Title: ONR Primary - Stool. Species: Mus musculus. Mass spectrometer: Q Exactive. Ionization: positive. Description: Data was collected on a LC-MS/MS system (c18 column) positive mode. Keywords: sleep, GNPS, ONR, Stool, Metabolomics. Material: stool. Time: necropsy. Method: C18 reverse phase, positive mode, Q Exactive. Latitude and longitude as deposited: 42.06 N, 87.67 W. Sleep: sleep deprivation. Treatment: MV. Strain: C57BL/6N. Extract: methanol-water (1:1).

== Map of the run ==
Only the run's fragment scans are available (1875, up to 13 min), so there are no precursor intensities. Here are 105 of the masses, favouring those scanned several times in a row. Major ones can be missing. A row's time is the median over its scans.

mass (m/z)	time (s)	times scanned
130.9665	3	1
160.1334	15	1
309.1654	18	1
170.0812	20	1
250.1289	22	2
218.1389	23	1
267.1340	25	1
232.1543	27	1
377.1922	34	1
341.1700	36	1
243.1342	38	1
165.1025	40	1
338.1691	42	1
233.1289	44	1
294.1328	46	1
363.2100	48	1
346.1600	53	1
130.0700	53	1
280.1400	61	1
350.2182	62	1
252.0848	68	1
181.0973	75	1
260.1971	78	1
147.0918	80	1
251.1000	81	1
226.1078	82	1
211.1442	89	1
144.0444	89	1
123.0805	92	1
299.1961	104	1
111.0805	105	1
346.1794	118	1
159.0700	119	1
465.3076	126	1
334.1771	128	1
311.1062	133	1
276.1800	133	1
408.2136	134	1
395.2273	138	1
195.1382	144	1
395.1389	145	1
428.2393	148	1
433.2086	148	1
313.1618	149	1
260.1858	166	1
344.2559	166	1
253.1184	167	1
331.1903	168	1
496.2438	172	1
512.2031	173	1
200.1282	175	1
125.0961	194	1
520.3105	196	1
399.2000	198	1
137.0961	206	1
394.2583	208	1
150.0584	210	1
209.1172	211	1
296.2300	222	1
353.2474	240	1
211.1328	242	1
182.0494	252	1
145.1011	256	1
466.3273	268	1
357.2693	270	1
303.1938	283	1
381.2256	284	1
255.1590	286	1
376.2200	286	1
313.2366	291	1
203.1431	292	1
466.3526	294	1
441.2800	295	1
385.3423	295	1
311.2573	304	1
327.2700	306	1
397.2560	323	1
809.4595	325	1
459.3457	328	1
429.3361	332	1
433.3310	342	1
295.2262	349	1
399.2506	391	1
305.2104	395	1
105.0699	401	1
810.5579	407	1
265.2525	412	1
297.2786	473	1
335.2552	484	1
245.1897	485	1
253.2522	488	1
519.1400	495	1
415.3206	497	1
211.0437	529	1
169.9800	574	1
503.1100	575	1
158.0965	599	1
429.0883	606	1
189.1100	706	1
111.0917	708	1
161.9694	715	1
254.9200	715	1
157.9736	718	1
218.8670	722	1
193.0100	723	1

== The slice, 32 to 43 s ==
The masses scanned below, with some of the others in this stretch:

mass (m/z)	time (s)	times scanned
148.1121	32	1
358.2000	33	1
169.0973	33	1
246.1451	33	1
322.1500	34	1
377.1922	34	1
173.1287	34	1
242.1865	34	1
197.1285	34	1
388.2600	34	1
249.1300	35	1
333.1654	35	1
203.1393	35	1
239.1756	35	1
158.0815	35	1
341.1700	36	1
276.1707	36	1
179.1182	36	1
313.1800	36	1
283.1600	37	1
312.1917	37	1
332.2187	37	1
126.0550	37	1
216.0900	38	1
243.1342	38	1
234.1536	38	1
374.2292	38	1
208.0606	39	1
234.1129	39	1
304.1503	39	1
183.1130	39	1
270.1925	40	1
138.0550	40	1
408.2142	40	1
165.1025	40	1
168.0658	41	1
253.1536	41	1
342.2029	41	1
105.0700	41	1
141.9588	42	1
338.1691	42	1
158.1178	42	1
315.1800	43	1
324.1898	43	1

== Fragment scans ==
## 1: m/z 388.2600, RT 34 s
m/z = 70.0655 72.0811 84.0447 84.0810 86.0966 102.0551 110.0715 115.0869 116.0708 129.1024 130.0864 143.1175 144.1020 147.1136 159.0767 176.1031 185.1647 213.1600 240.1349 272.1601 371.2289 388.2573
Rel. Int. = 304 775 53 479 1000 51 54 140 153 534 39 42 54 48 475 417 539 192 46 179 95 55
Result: Fragments with one fitting formula: 159.0767 C6H11N2O3+, 129.1024 C6H13N2O+, 86.0966 C5H12N+, 84.0810 C5H10N+, 72.0811 C4H10N+. Ranked ion formulas (unconfirmed): C22H34N3O3+, score 0.25.

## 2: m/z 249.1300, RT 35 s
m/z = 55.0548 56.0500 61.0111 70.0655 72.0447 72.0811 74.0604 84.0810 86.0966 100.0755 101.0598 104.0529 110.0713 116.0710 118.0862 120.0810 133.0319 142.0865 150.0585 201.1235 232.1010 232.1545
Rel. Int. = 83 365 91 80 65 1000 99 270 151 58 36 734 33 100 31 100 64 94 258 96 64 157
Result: Fragments with one fitting formula: 55.0548 C4H7+.

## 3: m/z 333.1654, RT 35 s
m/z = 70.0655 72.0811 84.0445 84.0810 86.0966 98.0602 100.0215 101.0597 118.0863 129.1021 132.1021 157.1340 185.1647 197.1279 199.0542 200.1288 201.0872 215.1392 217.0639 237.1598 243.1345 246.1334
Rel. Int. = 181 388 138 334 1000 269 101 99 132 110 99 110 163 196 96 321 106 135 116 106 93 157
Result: Precursor loses C6H8O6 to 157.1340. Fragments: 200.1288 C10H18NO3+, 197.1279 C10H17N2O2+, 98.0602 C5H8NO+, 86.0966 C5H12N+, 84.0810 C5H10N+, 72.0811 C4H10N+. Tentative composition C14H25N2O7+. Estimated probability 0.59.

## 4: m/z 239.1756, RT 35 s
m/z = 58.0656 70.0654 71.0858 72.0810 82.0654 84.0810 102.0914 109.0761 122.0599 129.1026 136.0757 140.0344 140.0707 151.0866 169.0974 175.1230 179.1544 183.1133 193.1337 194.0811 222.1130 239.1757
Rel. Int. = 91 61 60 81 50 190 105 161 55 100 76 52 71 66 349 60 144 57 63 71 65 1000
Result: Precursor loses C2H6O to 193.1337, C4H8 to 183.1133, C2H4O2 to 179.1544. Fragments with one fitting formula: 169.0974 C8H13N2O2+, 129.1026 C6H13N2O+, 109.0761 C6H9N2+, 102.0914 C5H12NO+, 84.0810 C5H10N+. Ranked ion formulas (unconfirmed): C13H23N2O2+, score 0.44.

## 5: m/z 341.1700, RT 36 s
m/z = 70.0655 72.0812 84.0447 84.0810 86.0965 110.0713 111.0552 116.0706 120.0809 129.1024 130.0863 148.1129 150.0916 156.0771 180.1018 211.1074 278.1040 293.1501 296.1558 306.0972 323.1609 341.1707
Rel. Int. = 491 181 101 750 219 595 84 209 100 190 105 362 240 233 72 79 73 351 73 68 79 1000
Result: Precursor loses H2O to 323.1609. Peaks explained: 148.1129 C10H14N+, 84.0810 C5H10N+, 70.0655 C4H8N+. Tentative composition C16H25N2O6+. Estimated probability 0.66.
Ranked candidates for C16H24N2O6 [M+H]+: 26% Miridesap, O=C(O)C1CCCN1C(=O)CCCCC(=O)N1CCCC1C(=O)O; 74% something else

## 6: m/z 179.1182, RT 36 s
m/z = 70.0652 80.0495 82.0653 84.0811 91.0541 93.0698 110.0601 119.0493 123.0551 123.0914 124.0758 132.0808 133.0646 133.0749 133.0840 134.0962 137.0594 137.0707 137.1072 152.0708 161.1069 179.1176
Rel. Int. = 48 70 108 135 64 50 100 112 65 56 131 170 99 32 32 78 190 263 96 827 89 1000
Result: Precursor loses H2O to 161.1069, C2H2O to 137.1072, C3H6 to 137.0707. Fragments: 137.0707 C7H9N2O+, 132.0808 C9H10N+, 84.0811 C5H10N+. Tentative composition C10H15N2O+. Estimated probability 0.55.

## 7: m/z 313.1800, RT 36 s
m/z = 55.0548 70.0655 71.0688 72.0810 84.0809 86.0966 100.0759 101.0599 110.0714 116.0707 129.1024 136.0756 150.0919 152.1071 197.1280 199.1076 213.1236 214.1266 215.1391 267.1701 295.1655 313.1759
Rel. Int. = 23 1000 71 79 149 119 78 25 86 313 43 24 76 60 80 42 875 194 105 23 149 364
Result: Fragments with one fitting formula: 110.0714 C5H8N3+, 86.0966 C5H12N+, 84.0809 C5H10N+, 72.0810 C4H10N+, 70.0655 C4H8N+.

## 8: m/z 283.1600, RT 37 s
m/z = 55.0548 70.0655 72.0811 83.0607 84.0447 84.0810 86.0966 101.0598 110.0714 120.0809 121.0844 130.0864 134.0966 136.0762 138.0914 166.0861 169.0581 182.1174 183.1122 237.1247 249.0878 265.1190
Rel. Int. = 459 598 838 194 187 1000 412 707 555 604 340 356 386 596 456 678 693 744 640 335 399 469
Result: Fragments with one fitting formula: 136.0762 C8H10NO+, 120.0809 C8H10N+, 84.0810 C5H10N+, 72.0811 C4H10N+, 70.0655 C4H8N+.

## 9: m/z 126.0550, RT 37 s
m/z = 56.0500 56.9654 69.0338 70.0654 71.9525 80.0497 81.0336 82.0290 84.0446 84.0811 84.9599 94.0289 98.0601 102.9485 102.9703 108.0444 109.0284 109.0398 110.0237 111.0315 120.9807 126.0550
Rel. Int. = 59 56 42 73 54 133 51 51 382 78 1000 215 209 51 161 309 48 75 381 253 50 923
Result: Precursor loses H2O to 108.0444, CO to 98.0601, CH4O to 94.0289, C2H2O to 84.0446. Composition C6H8NO2+; not identified further. A better scan would help confirm this. Estimated probability 0.91.
Ranked candidates for C6H7NO2 [M+H]+: 15% 4-Aminocatechol, Nc1ccc(O)c(O)c1; 4% aminohydroquinone, Nc1cc(O)ccc1O; 81% something else

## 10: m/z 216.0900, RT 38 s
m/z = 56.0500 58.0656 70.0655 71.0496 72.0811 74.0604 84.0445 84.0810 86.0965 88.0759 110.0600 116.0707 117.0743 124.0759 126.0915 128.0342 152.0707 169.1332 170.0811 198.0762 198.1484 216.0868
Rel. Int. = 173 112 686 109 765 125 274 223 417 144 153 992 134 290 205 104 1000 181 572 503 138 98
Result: Fragments with one fitting formula: 124.0759 C7H10NO+, 86.0965 C5H12N+, 84.0445 C4H6NO+, 72.0811 C4H10N+, 70.0655 C4H8N+.

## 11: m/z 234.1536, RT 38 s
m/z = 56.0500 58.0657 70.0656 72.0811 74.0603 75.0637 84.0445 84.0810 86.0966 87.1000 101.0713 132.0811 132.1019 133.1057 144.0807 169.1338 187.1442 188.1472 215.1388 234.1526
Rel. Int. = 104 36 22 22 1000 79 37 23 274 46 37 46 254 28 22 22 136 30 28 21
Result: Ion C10H21N2O4+, likely [M+H]+ of C10H20N2O4; structure open. What was isolated is the M+1 isotope of that ion. Estimated probability 0.88.

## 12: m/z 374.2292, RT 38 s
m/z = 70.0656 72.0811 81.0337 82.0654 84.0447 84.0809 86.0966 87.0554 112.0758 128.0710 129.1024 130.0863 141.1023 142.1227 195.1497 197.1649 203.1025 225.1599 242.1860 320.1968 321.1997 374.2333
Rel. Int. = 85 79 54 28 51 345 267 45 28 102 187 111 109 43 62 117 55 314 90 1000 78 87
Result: Precursor loses 3 H2O to 320.1968. Fragments with one fitting formula: 141.1023 C7H13N2O+, 130.0863 C6H12NO2+, 129.1024 C6H13N2O+, 86.0966 C5H12N+, 84.0809 C5H10N+. Ranked ion formulas (unconfirmed): C17H32N3O6+, score 0.12.

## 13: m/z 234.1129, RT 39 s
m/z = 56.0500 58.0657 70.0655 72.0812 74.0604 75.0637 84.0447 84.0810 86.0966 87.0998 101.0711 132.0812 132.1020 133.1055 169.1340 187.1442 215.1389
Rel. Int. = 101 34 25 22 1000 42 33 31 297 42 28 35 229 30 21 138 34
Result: Ranked ion formulas (unconfirmed): C13H16NO3+, score 0.66. If right, neutral C13H15NO3, [M+H]+. Under C13H16NO3+: fragments: 86.0966 C5H12N+, 74.0604 C3H8NO+.

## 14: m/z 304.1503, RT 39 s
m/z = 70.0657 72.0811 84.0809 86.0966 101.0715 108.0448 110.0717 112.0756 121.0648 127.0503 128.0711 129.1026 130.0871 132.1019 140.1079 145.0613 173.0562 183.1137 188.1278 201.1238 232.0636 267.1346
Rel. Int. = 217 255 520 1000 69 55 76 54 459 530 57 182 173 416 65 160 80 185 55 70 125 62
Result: Ion C12H22N3O6+, likely [M+H]+ of C12H21N3O6; structure open. Estimated probability 0.90.
Ranked candidates for C12H21N3O6 [M+H]+: 8% Gly-Asp-Ile, CCC(C)C(NC(=O)C(CC(=O)O)NC(=O)CN)C(=O)O; 6% Gly-Asp-Leu, CC(C)CC(NC(=O)C(CC(=O)O)NC(=O)CN)C(=O)O; 3% Asp-Gly-Leu, CC(C)CC(NC(=O)CNC(=O)C(N)CC(=O)O)C(=O)O; 83% something else

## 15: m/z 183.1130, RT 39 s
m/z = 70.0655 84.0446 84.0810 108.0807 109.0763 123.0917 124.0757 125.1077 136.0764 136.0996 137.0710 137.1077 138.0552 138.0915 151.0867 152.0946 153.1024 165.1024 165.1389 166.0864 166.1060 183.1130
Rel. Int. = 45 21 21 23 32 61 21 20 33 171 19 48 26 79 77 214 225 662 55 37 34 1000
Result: Fragments: 165.1024 C9H13N2O+, 153.1024 C8H13N2O+, 138.0915 C8H12NO+. Composition C9H15N2O2+; not identified further. Estimated probability 0.99.

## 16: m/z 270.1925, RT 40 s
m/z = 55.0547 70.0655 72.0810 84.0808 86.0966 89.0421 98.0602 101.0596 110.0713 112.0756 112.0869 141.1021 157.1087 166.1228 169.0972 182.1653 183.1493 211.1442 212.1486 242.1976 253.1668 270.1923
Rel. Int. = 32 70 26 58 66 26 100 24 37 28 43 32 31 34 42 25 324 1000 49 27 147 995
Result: Assigned ions: 253.1668 C12H21N4O2+, 211.1442 C11H19N2O2+, 183.1493 C10H19N2O+, 98.0602 C5H8NO+, 86.0966 C5H12N+, 70.0655 C4H8N+. Composition C12H24N5O2+; not identified further. Estimated probability 1.00.

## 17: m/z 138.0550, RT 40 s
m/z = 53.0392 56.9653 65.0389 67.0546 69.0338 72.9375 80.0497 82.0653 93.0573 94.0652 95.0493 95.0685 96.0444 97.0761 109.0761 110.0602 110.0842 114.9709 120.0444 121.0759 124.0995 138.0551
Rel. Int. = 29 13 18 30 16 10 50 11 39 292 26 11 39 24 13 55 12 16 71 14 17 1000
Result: Fragment formulas: 120.0444 C7H6NO+, 110.0602 C6H8NO+, 94.0652 C6H8N+. Composition C7H8NO2+; not identified further. Estimated probability 1.00.

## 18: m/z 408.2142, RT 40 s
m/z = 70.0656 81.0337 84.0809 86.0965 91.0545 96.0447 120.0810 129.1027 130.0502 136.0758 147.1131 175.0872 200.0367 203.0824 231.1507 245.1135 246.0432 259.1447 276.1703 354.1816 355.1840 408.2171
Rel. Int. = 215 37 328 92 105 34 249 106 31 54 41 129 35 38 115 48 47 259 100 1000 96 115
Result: Precursor loses 3 H2O to 354.1816. Fragments with one fitting formula: 129.1027 C6H13N2O+, 120.0810 C8H10N+, 91.0545 C7H7+, 84.0809 C5H10N+, 70.0656 C4H8N+. Ranked ion formulas (unconfirmed): C21H26N7O2+, score 0.14.

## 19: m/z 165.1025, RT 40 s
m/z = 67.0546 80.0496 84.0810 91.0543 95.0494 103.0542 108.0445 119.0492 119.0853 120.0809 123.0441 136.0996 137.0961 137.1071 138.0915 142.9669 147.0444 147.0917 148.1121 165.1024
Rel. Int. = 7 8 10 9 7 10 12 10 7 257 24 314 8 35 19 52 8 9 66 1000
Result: Precursor loses CO to 137.1071, CH3NO to 120.0809. Assigned product ions: 138.0915 C8H12NO+, 137.1071 C8H13N2+, 120.0809 C8H10N+. Ion C9H13N2O+, likely [M+H]+ of C9H12N2O; structure open. Estimated probability 0.72.

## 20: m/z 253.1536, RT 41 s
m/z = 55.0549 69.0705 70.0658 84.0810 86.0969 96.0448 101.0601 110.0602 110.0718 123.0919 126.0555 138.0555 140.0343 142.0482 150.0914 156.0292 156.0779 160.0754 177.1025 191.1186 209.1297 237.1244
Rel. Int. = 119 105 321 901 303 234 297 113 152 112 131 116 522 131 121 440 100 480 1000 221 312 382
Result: Fragments with one fitting formula: 140.0343 C6H6NO3+, 101.0601 C5H9O2+, 86.0969 C5H12N+, 84.0810 C5H10N+, 70.0658 C4H8N+. Ranked ion formulas (unconfirmed): C13H21N2O3+, score 0.13.

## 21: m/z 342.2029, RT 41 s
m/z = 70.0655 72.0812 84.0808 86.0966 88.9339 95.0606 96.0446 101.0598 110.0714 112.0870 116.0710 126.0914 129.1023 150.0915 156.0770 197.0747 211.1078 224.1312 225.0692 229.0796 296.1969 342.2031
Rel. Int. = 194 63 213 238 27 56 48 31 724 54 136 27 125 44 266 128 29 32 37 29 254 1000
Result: Precursor loses CH2O2 to 296.1969. Ion C16H28N3O5+, likely [M+H]+ of C16H27N3O5; structure open. A better scan would help confirm this. Estimated probability 0.74.
Ranked candidates for C16H27N3O5 [M+H]+: 6% CCC(C)C(NC(=O)C1CC(O)CN1C(=O)C1CCCN1)C(=O)O (in silico); 4% CC(C)CC(NC(=O)C1CC(O)CN1C(=O)C1CCCN1)C(=O)O (in silico); 90% something else

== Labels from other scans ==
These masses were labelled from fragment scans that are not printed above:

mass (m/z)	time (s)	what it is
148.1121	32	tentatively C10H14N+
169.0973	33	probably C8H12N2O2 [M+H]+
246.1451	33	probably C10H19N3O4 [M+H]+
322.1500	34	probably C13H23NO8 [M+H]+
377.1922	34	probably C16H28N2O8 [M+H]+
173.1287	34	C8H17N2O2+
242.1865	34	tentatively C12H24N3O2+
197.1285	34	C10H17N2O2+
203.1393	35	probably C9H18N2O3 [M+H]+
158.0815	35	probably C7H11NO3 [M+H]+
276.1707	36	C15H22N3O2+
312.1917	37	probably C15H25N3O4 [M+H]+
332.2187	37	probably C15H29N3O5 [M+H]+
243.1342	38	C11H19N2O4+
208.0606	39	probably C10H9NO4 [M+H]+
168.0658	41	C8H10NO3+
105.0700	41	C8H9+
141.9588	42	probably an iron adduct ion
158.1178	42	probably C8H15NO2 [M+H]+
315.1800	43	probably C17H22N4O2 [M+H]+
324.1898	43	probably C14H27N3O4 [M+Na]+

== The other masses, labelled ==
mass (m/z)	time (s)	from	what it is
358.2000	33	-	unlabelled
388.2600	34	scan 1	unlabelled
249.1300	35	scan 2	unlabelled
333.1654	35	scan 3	tentatively C14H25N2O7+
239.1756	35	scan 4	unlabelled
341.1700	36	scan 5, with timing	probably [M+H-2H2O]+ of the molecule that gives 377.1922 (C16H28N2O8)
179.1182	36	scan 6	tentatively C10H15N2O+
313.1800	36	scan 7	unlabelled
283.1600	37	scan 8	unlabelled
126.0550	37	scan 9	probably C6H8NO2+
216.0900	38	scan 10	unlabelled
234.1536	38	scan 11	perhaps an isotope peak of C10H21N2O4+
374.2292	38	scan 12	unlabelled
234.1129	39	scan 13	unlabelled
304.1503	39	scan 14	probably C12H21N3O6 [M+H]+
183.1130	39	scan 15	C9H15N2O2+
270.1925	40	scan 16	C12H24N5O2+
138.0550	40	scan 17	C7H8NO2+
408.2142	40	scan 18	unlabelled
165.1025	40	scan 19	probably C9H12N2O [M+H]+
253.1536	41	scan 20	unlabelled
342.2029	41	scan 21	probably C16H27N3O5 [M+H]+
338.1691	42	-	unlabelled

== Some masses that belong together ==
- At 34 s, 2 masses probably come from one molecule, C16H28N2O8: 377.1922 [M+H]+ and 341.1700 [M+H-2H2O]+.